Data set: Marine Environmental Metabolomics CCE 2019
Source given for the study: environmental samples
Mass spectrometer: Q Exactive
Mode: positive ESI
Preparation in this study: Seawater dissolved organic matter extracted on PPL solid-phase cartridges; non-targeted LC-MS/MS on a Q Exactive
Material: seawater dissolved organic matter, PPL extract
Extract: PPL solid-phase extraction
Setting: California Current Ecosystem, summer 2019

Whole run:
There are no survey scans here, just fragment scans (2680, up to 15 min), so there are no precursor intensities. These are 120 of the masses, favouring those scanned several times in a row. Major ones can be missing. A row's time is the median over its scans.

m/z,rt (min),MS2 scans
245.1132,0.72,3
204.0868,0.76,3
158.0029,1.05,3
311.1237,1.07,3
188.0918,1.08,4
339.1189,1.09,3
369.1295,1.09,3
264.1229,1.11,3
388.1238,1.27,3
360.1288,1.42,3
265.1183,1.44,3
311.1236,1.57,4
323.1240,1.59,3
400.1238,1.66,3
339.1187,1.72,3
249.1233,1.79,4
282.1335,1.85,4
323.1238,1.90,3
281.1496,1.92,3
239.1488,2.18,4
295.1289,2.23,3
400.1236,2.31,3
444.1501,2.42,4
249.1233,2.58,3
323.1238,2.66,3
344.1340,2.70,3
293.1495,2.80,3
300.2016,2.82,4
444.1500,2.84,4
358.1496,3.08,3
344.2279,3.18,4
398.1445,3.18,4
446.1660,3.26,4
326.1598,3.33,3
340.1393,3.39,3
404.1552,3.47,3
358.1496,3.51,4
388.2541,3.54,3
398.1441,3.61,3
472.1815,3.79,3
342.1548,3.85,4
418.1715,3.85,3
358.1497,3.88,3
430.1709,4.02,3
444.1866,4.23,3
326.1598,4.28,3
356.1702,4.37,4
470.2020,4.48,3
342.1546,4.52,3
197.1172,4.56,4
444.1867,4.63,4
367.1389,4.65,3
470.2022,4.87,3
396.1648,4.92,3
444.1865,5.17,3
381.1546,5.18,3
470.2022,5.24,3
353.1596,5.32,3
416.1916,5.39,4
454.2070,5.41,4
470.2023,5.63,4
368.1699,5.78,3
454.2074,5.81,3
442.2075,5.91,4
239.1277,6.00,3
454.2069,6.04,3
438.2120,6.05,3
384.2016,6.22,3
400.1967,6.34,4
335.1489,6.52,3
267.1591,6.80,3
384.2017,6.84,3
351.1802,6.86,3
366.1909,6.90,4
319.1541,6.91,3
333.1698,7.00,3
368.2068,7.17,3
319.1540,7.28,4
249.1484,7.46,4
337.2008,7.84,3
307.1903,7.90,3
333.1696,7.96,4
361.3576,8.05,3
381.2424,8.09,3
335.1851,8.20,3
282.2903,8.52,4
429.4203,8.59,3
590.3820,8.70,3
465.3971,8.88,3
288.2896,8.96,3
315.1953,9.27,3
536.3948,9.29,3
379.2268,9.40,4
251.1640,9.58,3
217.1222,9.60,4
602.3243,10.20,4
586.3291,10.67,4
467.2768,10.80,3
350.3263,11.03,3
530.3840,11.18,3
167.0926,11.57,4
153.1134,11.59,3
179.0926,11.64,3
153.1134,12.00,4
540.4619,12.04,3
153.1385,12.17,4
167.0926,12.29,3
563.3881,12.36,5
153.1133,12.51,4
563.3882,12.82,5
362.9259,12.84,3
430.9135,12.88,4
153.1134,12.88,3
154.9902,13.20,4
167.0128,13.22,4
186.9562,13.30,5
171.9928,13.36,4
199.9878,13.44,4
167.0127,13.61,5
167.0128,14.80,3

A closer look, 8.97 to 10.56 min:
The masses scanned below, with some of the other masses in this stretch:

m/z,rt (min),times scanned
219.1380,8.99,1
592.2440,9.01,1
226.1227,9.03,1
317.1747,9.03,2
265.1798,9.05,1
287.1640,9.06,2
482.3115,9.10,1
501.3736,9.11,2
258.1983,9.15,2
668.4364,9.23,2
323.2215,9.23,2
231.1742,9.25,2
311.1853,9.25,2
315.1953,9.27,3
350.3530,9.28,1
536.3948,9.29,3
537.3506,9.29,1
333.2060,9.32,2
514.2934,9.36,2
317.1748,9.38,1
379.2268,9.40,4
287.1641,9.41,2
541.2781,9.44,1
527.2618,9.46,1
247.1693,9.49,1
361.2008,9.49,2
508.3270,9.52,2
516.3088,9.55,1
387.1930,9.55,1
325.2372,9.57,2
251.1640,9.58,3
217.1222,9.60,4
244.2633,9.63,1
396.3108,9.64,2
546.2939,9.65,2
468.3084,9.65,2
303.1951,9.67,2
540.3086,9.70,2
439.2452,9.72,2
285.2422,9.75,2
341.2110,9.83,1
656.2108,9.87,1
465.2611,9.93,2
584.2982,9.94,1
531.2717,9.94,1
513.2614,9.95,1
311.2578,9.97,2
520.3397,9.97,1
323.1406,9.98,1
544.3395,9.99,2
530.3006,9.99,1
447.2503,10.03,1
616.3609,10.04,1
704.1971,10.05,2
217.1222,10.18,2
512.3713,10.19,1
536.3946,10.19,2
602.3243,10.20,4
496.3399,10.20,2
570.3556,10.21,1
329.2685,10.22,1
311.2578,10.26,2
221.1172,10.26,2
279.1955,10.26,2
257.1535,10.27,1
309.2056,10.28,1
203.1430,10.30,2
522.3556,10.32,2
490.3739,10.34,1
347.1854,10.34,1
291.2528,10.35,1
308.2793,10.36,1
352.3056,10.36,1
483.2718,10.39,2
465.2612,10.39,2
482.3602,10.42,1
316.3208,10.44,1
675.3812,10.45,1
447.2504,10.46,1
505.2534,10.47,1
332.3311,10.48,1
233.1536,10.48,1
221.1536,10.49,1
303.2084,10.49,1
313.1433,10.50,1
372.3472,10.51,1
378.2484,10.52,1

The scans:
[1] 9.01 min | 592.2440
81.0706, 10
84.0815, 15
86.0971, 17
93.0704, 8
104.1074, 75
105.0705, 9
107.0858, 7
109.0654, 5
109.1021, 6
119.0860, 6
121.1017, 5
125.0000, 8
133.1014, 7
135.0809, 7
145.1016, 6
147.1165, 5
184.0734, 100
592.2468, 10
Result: Low-mass fragments fit 135.0809 C9H11O+, 119.0860 C9H11+, 109.0654 C7H9O+, 107.0858 C8H11+, 105.0705 C8H9+, 104.1074 C5H14NO+, 93.0704 C7H9+, 86.0971 C5H12N+, 84.0815 C5H10N+, 81.0706 C6H9+. Commonly read as 104.1074 (choline), though other structures fit. Candidate ion formulas, none certain: C26H44NO10P2+, score 0.28; C35H34N3O6+, score 0.09.

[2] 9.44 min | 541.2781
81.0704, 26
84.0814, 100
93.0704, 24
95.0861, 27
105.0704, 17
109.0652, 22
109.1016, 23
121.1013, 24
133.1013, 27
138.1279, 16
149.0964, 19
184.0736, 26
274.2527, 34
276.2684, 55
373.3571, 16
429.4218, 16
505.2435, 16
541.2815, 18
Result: Low-mass fragments fit 149.0964 C10H13O+, 138.1279 C9H16N+, 109.1016 C8H13+, 109.0652 C7H9O+, 105.0704 C8H9+, 95.0861 C7H11+, 93.0704 C7H9+, 84.0814 C5H10N+, 81.0704 C6H9+. Commonly read as 84.0814 (lysine or pipecolate immonium), though other structures fit.

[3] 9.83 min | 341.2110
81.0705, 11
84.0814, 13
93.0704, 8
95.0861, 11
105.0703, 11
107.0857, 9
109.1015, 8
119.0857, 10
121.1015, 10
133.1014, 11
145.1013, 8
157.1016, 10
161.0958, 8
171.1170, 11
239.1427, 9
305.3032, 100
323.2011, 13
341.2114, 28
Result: Mass differences fit H2O to 323.2011. Low-mass fragments fit 171.1170 C13H15+, 157.1016 C12H13+, 119.0857 C9H11+, 109.1015 C8H13+, 107.0857 C8H11+, 105.0703 C8H9+, 95.0861 C7H11+, 93.0704 C7H9+, 84.0814 C5H10N+, 81.0705 C6H9+.

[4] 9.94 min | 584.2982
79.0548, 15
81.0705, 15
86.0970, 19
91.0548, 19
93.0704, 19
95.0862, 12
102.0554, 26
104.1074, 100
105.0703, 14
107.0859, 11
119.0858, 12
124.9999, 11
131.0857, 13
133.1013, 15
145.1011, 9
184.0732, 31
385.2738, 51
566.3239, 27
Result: Tentative composition C29H47NO9P+. This scan alone may not settle the call.
Peaks:
  79.0548 C6H7+
  81.0705 C6H9+
  86.0970 C5H12N+
  91.0548 C7H7+
  93.0704 C7H9+
  95.0862 C7H11+
  102.0554 C4H8NO2+
  104.1074 C5H14NO+
  105.0703 C8H9+
  107.0859 C8H11+
  119.0858 C9H11+
  124.9999 C2H6O4P+
  131.0857 C10H11+
  184.0732 C5H15NO4P+
  385.2738 C25H37O3+

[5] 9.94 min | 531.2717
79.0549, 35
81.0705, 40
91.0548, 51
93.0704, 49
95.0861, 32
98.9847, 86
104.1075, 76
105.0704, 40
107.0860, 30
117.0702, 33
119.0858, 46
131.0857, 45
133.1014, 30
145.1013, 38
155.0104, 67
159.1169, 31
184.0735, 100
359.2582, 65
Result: Low-mass fragments fit 159.1169 C12H15+, 131.0857 C10H11+, 119.0858 C9H11+, 117.0702 C9H9+, 107.0860 C8H11+, 105.0704 C8H9+, 104.1075 C5H14NO+, 95.0861 C7H11+, 93.0704 C7H9+, 91.0548 C7H7+, 81.0705 C6H9+, 79.0549 C6H7+. Commonly read as 104.1075 (choline), 91.0548 (benzyl or tropylium), though other structures fit.

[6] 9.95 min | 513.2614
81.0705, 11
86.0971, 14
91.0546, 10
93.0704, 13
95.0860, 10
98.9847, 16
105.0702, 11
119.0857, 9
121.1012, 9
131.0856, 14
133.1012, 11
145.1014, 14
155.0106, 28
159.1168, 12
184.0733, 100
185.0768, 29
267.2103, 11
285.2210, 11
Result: Low-mass fragments fit 159.1168 C12H15+, 131.0856 C10H11+, 119.0857 C9H11+, 105.0702 C8H9+, 95.0860 C7H11+, 93.0704 C7H9+, 91.0546 C7H7+, 86.0971 C5H12N+, 81.0705 C6H9+.

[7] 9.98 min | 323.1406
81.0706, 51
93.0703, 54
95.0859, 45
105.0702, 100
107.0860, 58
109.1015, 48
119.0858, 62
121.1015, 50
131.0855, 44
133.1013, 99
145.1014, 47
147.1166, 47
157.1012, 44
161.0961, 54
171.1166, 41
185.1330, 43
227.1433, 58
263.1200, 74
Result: Mass differences fit C2H4O2 to 263.1200. Low-mass fragments fit 161.0961 C11H13O+, 157.1012 C12H13+, 131.0855 C10H11+, 119.0858 C9H11+, 109.1015 C8H13+, 107.0860 C8H11+, 105.0702 C8H9+, 95.0859 C7H11+, 93.0703 C7H9+, 81.0706 C6H9+. Candidate ion formulas, none certain: C17H24O4P+, score 0.12.

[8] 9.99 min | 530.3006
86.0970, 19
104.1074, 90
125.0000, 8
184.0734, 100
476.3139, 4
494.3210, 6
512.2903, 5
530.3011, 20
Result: Low-mass fragments fit 104.1074 C5H14NO+, 86.0970 C5H12N+. Commonly read as 104.1074 (choline), though other structures fit.

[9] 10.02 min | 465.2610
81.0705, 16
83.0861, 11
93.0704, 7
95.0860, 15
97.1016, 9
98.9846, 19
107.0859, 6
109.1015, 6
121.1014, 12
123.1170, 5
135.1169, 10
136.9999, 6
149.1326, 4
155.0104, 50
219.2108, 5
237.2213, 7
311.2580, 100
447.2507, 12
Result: Tentative composition C22H42O8P+. Likely class: Glycerophospholipids.
Peaks:
  81.0705 C6H9+
  83.0861 C6H11+
  93.0704 C7H9+
  95.0860 C7H11+
  97.1016 C7H13+
  98.9846 H4O4P+
  107.0859 C8H11+
  109.1015 C8H13+
  123.1170 C9H15+
  135.1169 C10H15+
  136.9999 C3H6O4P+
  149.1326 C11H17+
  155.0104 C3H8O5P+
  219.2108 C16H27+
  237.2213 C16H29O+
  311.2580 C19H35O3+
  447.2507 C22H40O7P+ (H2O lost)

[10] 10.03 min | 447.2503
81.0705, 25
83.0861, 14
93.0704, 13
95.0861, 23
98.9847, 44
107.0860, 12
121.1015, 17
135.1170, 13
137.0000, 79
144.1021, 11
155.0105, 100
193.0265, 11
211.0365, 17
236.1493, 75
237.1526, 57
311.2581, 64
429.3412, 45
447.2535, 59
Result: Tentative composition C22H40O7P+.
Peaks:
  81.0705 C6H9+
  83.0861 C6H11+
  93.0704 C7H9+
  95.0861 C7H11+
  98.9847 H4O4P+
  107.0860 C8H11+
  135.1170 C10H15+
  137.0000 C3H6O4P+
  155.0105 C3H8O5P+
  193.0265 C6H10O5P+
  211.0365 C6H12O6P+
  311.2581 C19H35O3+
  447.2535 C22H40O7P+ (precursor)

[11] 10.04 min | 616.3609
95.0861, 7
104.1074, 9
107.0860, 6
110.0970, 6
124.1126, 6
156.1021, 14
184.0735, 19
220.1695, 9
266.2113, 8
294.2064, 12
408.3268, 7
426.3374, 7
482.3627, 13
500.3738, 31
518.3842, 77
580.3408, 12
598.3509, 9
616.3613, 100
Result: Mass differences fit H2O to 598.3509, 2 H2O to 580.3408. Candidate ion formulas, none certain: C31H55NO9P+, score 0.89. Top candidate: [M+H]+ of C31H54NO9P. Assuming C31H55NO9P+: peaks explained: 598.3509 C31H53NO8P+, 580.3408 C31H51NO7P+, 518.3842 C31H52NO5+, 426.3374 C28H44NO2+, 408.3268 C28H42NO+, 294.2064 C17H28NO3+, 266.2113 C16H28NO2+, 220.1695 C14H22NO+, 184.0735 C5H15NO4P+, 156.1021 C8H14NO2+, 124.1126 C8H14N+, 110.0970 C7H12N+, 107.0860 C8H11+, 104.1074 C5H14NO+, 95.0861 C7H11+.

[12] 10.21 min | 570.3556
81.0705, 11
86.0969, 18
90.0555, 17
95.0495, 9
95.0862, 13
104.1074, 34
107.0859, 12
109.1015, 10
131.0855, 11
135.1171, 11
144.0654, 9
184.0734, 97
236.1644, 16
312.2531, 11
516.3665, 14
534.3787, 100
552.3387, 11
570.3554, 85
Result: Lipid: LPC 22:5 (C30H52NO7P, [M+H]+). The chain is known only by its carbons and double bonds.
Peaks:
  81.0705 C6H9+
  86.0969 C5H12N+
  90.0555 C3H8NO2+
  95.0495 C6H7O+
  95.0862 C7H11+
  104.1074 C5H14NO+
  107.0859 C8H11+
  109.1015 C8H13+
  131.0855 C10H11+
  135.1171 C10H15+
  144.0654 C6H10NO3+
  184.0734 C5H15NO4P+
  236.1644 C14H22NO2+
  570.3554 C30H53NO7P+ (precursor)

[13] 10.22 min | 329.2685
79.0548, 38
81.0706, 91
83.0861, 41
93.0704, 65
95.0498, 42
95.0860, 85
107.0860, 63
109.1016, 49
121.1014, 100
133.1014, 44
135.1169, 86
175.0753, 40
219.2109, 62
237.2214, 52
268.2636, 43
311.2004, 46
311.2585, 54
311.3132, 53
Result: Composition C19H37O4+; not identified further.
Peaks:
  79.0548 C6H7+
  81.0706 C6H9+
  83.0861 C6H11+
  93.0704 C7H9+
  95.0498 C6H7O+
  95.0860 C7H11+
  107.0860 C8H11+
  109.1016 C8H13+
  135.1169 C10H15+
  219.2109 C16H27+
  237.2214 C16H29O+ (C3H8O3 lost)
  311.2585 C19H35O3+ (H2O lost)

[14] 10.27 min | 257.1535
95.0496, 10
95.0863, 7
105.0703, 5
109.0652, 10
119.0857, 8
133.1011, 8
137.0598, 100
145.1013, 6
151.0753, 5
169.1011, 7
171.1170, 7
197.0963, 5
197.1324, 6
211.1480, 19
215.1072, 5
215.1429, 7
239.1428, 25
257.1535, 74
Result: Composition C17H21O2+; not identified further.
Peaks:
  95.0496 C6H7O+
  95.0863 C7H11+
  105.0703 C8H9+
  109.0652 C7H9O+
  119.0857 C9H11+
  137.0598 C8H9O2+
  151.0753 C9H11O2+
  169.1011 C13H13+ (C4H8O2 lost)
  171.1170 C13H15+ (C4H6O2 lost)
  197.0963 C14H13O+ (C3H8O lost)
  197.1324 C15H17+ (C2H4O2 lost)
  211.1480 C16H19+ (CH2O2 lost)
  215.1072 C14H15O2+ (C3H6 lost)
  215.1429 C15H19O+ (C2H2O lost)
  239.1428 C17H19O+ (H2O lost)
  257.1535 C17H21O2+ (precursor)

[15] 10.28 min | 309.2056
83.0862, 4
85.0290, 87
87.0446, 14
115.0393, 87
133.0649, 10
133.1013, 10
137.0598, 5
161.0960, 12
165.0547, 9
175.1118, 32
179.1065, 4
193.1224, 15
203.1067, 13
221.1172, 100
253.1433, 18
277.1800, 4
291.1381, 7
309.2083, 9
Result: Ion C18H29O4+, likely [M+H]+ of C18H28O4; structure open.
Peaks:
  85.0290 C4H5O2+
  87.0446 C4H7O2+
  115.0393 C5H7O3+
  133.0649 C9H9O+
  137.0598 C8H9O2+
  161.0960 C11H13O+
  165.0547 C9H9O3+
  175.1118 C12H15O+
  179.1065 C11H15O2+
  193.1224 C12H17O2+
  221.1172 C13H17O3+ (C5H12O lost)
  253.1433 C14H21O4+ (C4H8 lost)
  309.2083 C18H29O4+ (precursor)

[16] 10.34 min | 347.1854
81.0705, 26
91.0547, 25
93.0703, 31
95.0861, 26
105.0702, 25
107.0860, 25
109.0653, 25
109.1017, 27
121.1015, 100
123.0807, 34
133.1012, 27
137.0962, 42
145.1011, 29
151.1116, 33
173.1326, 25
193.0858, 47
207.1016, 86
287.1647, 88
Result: Composition C20H27O5+; not identified further.
Peaks:
  81.0705 C6H9+
  91.0547 C7H7+
  93.0703 C7H9+
  95.0861 C7H11+
  105.0702 C8H9+
  107.0860 C8H11+
  109.0653 C7H9O+
  109.1017 C8H13+
  123.0807 C8H11O+
  137.0962 C9H13O+
  151.1116 C10H15O+
  173.1326 C13H17+
  193.0858 C11H13O3+
  207.1016 C12H15O3+
  287.1647 C18H23O3+ (C2H4O2 lost)

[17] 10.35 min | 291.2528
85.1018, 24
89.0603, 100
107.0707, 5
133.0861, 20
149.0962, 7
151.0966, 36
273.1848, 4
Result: Composition C16H35O4+; not identified further. Likely class: Organooxygen compounds.
Peaks:
  85.1018 C6H13+
  107.0707 C4H11O3+
  151.0966 C6H15O4+

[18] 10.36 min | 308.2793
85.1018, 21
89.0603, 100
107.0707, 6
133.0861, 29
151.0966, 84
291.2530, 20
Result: Tentatively 2-[2-(2-decoxyethoxy)ethoxy]ethanol, CCCCCCCCCCOCCOCCOCCO or a related isomer (C16H34O4, [M+NH4]+).
Peaks:
  85.1018 C6H13+
  107.0707 C4H11O3+
  151.0966 C6H15O4+
  291.2530 C16H35O4+ (NH3 lost)

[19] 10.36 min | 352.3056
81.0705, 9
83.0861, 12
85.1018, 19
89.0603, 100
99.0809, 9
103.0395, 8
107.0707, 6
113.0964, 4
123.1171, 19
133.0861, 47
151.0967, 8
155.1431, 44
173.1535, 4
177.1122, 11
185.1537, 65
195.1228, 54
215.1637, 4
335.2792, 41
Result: Ion C18H42NO5+, likely [M+NH4]+ of C18H38O5; structure open. Likely class: Organooxygen compounds.
Possible structures for C18H38O5 [M+NH4]+ (probability):
  2-[2-[2-(2-decoxyethoxy)ethoxy]ethoxy]ethanol, CCCCCCCCCCOCCOCCOCCOCCO: 37%
  2-[2-[2-[2-(8-methylnonoxy)ethoxy]ethoxy]ethoxy]ethanol, CC(C)CCCCCCCOCCOCCOCCOCCO: 5%
  not listed: 58%
Peaks:
  81.0705 C6H9+
  83.0861 C6H11+
  85.1018 C6H13+
  99.0809 C6H11O+
  103.0395 C4H7O3+
  107.0707 C4H11O3+
  113.0964 C7H13O+
  123.1171 C9H15+
  151.0967 C6H15O4+
  155.1431 C10H19O+
  173.1535 C10H21O2+
  185.1537 C11H21O2+
  195.1228 C8H19O5+
  335.2792 C18H39O5+ (NH3 lost)

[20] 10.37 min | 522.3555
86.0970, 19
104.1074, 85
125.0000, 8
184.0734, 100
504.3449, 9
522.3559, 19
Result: Level 3: LPC 18:1 | C26H52NO7P | [M+H]+.
Peaks:
  86.0970 C5H12N+
  104.1074 C5H14NO+
  125.0000 C2H6O4P+
  184.0734 C5H15NO4P+
  504.3449 C26H51NO6P+ (H2O lost)
  522.3559 C26H53NO7P+ (precursor)

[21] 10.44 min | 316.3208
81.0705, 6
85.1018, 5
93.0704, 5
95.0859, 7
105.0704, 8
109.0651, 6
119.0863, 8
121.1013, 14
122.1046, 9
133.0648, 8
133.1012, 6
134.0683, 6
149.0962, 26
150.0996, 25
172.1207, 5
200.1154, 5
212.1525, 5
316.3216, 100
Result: Tentative composition C19H42NO2+. This scan alone may not settle the call.

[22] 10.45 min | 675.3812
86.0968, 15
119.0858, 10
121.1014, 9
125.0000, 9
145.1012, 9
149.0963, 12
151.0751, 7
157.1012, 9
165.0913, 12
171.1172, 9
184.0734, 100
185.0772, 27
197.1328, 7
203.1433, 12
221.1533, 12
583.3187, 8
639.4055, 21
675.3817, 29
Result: Mass differences fit HCl to 639.4055. Low-mass fragments fit 171.1172 C13H15+, 157.1012 C12H13+, 149.0963 C10H13O+, 119.0858 C9H11+, 86.0968 C5H12N+.

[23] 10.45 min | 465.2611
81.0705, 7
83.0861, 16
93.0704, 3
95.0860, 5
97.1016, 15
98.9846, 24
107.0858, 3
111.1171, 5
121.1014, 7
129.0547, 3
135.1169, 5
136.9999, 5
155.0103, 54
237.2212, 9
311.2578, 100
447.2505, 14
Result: Tentative composition C22H42O8P+. Likely class: Glycerophospholipids.
Peaks:
  81.0705 C6H9+
  83.0861 C6H11+
  95.0860 C7H11+
  97.1016 C7H13+
  98.9846 H4O4P+
  111.1171 C8H15+
  135.1169 C10H15+
  136.9999 C3H6O4P+
  155.0103 C3H8O5P+
  237.2212 C16H29O+
  447.2505 C22H40O7P+ (H2O lost)

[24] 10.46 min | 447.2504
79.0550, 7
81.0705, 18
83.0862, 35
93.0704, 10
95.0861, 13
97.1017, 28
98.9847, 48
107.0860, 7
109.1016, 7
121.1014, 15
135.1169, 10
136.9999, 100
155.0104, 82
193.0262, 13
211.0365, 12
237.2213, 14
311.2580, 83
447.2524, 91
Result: Tentative composition C22H40O7P+. Likely class: Glycerophospholipids.
Peaks:
  79.0550 C6H7+
  81.0705 C6H9+
  83.0862 C6H11+
  93.0704 C7H9+
  95.0861 C7H11+
  97.1017 C7H13+
  98.9847 H4O4P+
  107.0860 C8H11+
  109.1016 C8H13+
  135.1169 C10H15+
  136.9999 C3H6O4P+
  155.0104 C3H8O5P+
  193.0262 C6H10O5P+
  211.0365 C6H12O6P+
  237.2213 C16H29O+
  311.2580 C19H35O3+
  447.2524 C22H40O7P+ (precursor)

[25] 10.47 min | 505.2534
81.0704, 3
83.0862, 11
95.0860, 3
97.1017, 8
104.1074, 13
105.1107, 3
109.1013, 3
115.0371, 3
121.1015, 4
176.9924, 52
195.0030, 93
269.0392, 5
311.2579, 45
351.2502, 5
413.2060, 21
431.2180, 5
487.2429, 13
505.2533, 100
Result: [M+Na]+ of LPG 16:1, C22H43O9P.
Peaks:
  83.0862 C6H11+
  97.1017 C7H13+
  176.9924 C3H7NaO5P+
  195.0030 C3H9NaO6P+
  431.2180 C19H37NaO7P+ (C3H6O2 lost)
  505.2533 C22H43NaO9P+ (precursor)

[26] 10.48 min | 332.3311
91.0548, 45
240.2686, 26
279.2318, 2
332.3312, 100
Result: [M]+ of C23H42N: Benzyl-dimethyl-tetradecylammonium, CCCCCCCCCCCCCC[N+](C)(C)Cc1ccccc1, or an isomer much like it. Likely class: Benzene and substituted derivatives.
Peaks:
  91.0548 C7H7+
  240.2686 C16H34N+ (C7H8 lost)
  332.3312 C23H42N+ (precursor)

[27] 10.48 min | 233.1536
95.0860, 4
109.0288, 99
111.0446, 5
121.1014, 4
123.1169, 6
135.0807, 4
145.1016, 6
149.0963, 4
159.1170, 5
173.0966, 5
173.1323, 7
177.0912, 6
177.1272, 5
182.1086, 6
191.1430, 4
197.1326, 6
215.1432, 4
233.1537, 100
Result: Composition C15H21O2+; not identified further.
Peaks:
  95.0860 C7H11+
  109.0288 C6H5O2+
  111.0446 C6H7O2+
  123.1169 C9H15+
  149.0963 C10H13O+ (C5H8O lost)
  159.1170 C12H15+ (C3H6O2 lost)
  173.0966 C12H13O+ (C3H8O lost)
  173.1323 C13H17+ (C2H4O2 lost)
  177.0912 C11H13O2+ (C4H8 lost)
  177.1272 C12H17O+ (C3H4O lost)
  197.1326 C15H17+ (2 H2O lost)
  233.1537 C15H21O2+ (precursor)

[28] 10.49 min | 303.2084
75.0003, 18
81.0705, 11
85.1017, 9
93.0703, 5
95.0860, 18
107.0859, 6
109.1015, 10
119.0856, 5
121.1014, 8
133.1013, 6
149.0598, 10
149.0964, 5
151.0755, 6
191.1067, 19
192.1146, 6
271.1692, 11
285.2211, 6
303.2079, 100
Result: Tentative composition C18H32KO+. This ion alone may not settle the call.

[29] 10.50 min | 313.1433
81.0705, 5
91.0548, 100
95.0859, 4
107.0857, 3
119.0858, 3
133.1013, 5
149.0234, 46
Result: [M+H]+ of C19H20O4; probably Benzyl butyl phthalate, CCCCOC(=O)c1ccccc1C(=O)OCc1ccccc1 or a near isomer. Likely class: Benzene and substituted derivatives.
Peaks:
  81.0705 C6H9+
  91.0548 C7H7+
  95.0859 C7H11+
  149.0234 C8H5O3+

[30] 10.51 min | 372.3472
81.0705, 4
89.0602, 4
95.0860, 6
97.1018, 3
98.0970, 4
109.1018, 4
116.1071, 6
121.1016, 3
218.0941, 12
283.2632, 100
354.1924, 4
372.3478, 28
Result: Tentatively 2-hexadecanoyloxyethyl-(2-hydroxyethyl)-dimethylazanium, CCCCCCCCCCCCCCCC(=O)OCC[N+](C)(C)CCO or a related isomer (C22H46NO3, [M]+).
Peaks:
  81.0705 C6H9+
  95.0860 C7H11+
  116.1071 C6H14NO+
  283.2632 C18H35O2+ (C4H11NO lost)
  372.3478 C22H46NO3+ (precursor)

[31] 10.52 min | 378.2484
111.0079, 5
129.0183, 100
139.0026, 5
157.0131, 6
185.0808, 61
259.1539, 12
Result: C18H32O7, seen as [M+NH4]+. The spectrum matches Tributyl citrate, C(=O)(CC(O)(CC(=O)OCCCC)C(=O)OCCCC)OCCCC (MSI level 2). Stereochemistry is not determined. Belongs to Carboxylic acids and derivatives.
Peaks:
  111.0079 C5H3O3+
  129.0183 C5H5O4+
  157.0131 C6H5O5+
  185.0808 C9H13O4+
  259.1539 C13H23O5+

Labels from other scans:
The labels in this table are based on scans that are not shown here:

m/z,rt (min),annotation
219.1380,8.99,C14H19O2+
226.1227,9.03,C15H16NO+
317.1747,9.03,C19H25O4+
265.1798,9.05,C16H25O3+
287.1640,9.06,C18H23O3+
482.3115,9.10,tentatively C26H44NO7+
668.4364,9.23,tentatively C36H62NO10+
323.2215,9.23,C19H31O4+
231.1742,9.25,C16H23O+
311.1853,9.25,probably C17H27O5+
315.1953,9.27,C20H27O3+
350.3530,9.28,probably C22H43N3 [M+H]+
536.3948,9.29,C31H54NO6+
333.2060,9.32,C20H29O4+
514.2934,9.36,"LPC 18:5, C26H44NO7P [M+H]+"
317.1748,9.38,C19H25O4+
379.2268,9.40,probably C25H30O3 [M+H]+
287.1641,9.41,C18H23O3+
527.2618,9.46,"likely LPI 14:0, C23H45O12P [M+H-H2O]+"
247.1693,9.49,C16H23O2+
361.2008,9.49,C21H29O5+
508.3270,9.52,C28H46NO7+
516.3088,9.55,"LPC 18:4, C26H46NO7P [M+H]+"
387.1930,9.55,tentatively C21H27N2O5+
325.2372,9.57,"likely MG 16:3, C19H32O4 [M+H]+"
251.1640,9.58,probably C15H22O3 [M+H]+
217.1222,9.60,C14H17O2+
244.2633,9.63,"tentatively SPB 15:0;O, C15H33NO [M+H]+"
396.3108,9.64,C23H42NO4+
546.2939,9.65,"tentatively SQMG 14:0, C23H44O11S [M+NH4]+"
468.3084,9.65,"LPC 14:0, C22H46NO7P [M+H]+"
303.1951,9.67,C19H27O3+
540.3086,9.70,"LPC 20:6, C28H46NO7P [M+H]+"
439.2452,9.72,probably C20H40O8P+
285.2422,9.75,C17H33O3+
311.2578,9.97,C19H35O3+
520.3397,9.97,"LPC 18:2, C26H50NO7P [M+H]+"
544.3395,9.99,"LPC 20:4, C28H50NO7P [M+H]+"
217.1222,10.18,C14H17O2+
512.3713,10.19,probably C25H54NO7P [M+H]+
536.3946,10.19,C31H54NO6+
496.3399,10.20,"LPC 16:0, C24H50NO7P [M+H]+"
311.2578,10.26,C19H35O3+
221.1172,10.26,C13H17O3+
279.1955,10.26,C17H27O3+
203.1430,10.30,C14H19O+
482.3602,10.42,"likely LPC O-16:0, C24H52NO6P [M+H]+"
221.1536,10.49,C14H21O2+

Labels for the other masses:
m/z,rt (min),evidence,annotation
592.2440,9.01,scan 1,not assigned
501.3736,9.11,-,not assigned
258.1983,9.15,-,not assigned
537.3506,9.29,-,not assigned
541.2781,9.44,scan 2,not assigned
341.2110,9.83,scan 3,not assigned
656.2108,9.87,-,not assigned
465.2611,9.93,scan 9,tentatively C22H42O8P+
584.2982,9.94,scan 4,tentatively C29H47NO9P+
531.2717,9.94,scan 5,not assigned
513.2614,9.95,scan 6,not assigned
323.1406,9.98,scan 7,not assigned
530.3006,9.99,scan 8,not assigned
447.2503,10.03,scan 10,tentatively C22H40O7P+
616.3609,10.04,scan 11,not assigned
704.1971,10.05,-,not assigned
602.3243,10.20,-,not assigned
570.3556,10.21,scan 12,"LPC 22:5, C30H52NO7P [M+H]+"
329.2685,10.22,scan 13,C19H37O4+
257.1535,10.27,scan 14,C17H21O2+
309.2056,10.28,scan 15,probably C18H28O4 [M+H]+
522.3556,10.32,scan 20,"LPC 18:1, C26H52NO7P [M+H]+"
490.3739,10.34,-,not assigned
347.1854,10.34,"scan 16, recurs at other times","C20H27O5+ (perhaps background, or a peak's tail)"
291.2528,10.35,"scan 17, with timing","probably [M+H]+ of the molecule that gives 308.2793 (tentatively 2-[2-(2-decoxyethoxy)ethoxy]ethanol or an isomer), usually a lab contaminant"
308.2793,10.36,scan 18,"tentatively 2-[2-(2-decoxyethoxy)ethoxy]ethanol or an isomer, C16H34O4 [M+NH4]+, usually a lab contaminant"
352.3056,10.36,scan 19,probably C18H38O5 [M+NH4]+
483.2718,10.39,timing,probably [M+H]+ of the molecule that gives 505.2534 (LPG 16:1)
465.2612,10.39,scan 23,tentatively C22H42O8P+
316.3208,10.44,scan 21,tentatively C19H42NO2+
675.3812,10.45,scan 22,not assigned
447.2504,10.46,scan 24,tentatively C22H40O7P+
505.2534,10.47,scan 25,"LPG 16:1, C22H43O9P [M+Na]+"
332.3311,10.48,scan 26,"Benzyl-dimethyl-tetradecylammonium or an isomer, C23H42N [M]+, usually a lab contaminant"
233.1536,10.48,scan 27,C15H21O2+
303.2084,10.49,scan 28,tentatively C18H32KO+
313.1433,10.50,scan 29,"likely Benzyl butyl phthalate or an isomer, C19H20O4 [M+H]+, usually a lab contaminant"
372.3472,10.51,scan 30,"tentatively 2-hexadecanoyloxyethyl-(2-hydroxyethyl)-dimethylazanium or an isomer, C22H46NO3 [M]+"
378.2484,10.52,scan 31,"putatively Tributyl citrate, C18H32O7 [M+NH4]+, usually a lab contaminant"

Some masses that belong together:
- At 10.36 min, 2 masses probably come from one molecule, tentatively 2-[2-(2-decoxyethoxy)ethoxy]ethanol or an isomer (C16H34O4), usually a lab contaminant: 308.2793 [M+NH4]+ and 291.2528 [M+H]+.
- At 10.47 min, 2 masses probably come from one molecule, LPG 16:1 (C22H43O9P): 505.2534 [M+Na]+ and 483.2718 [M+H]+.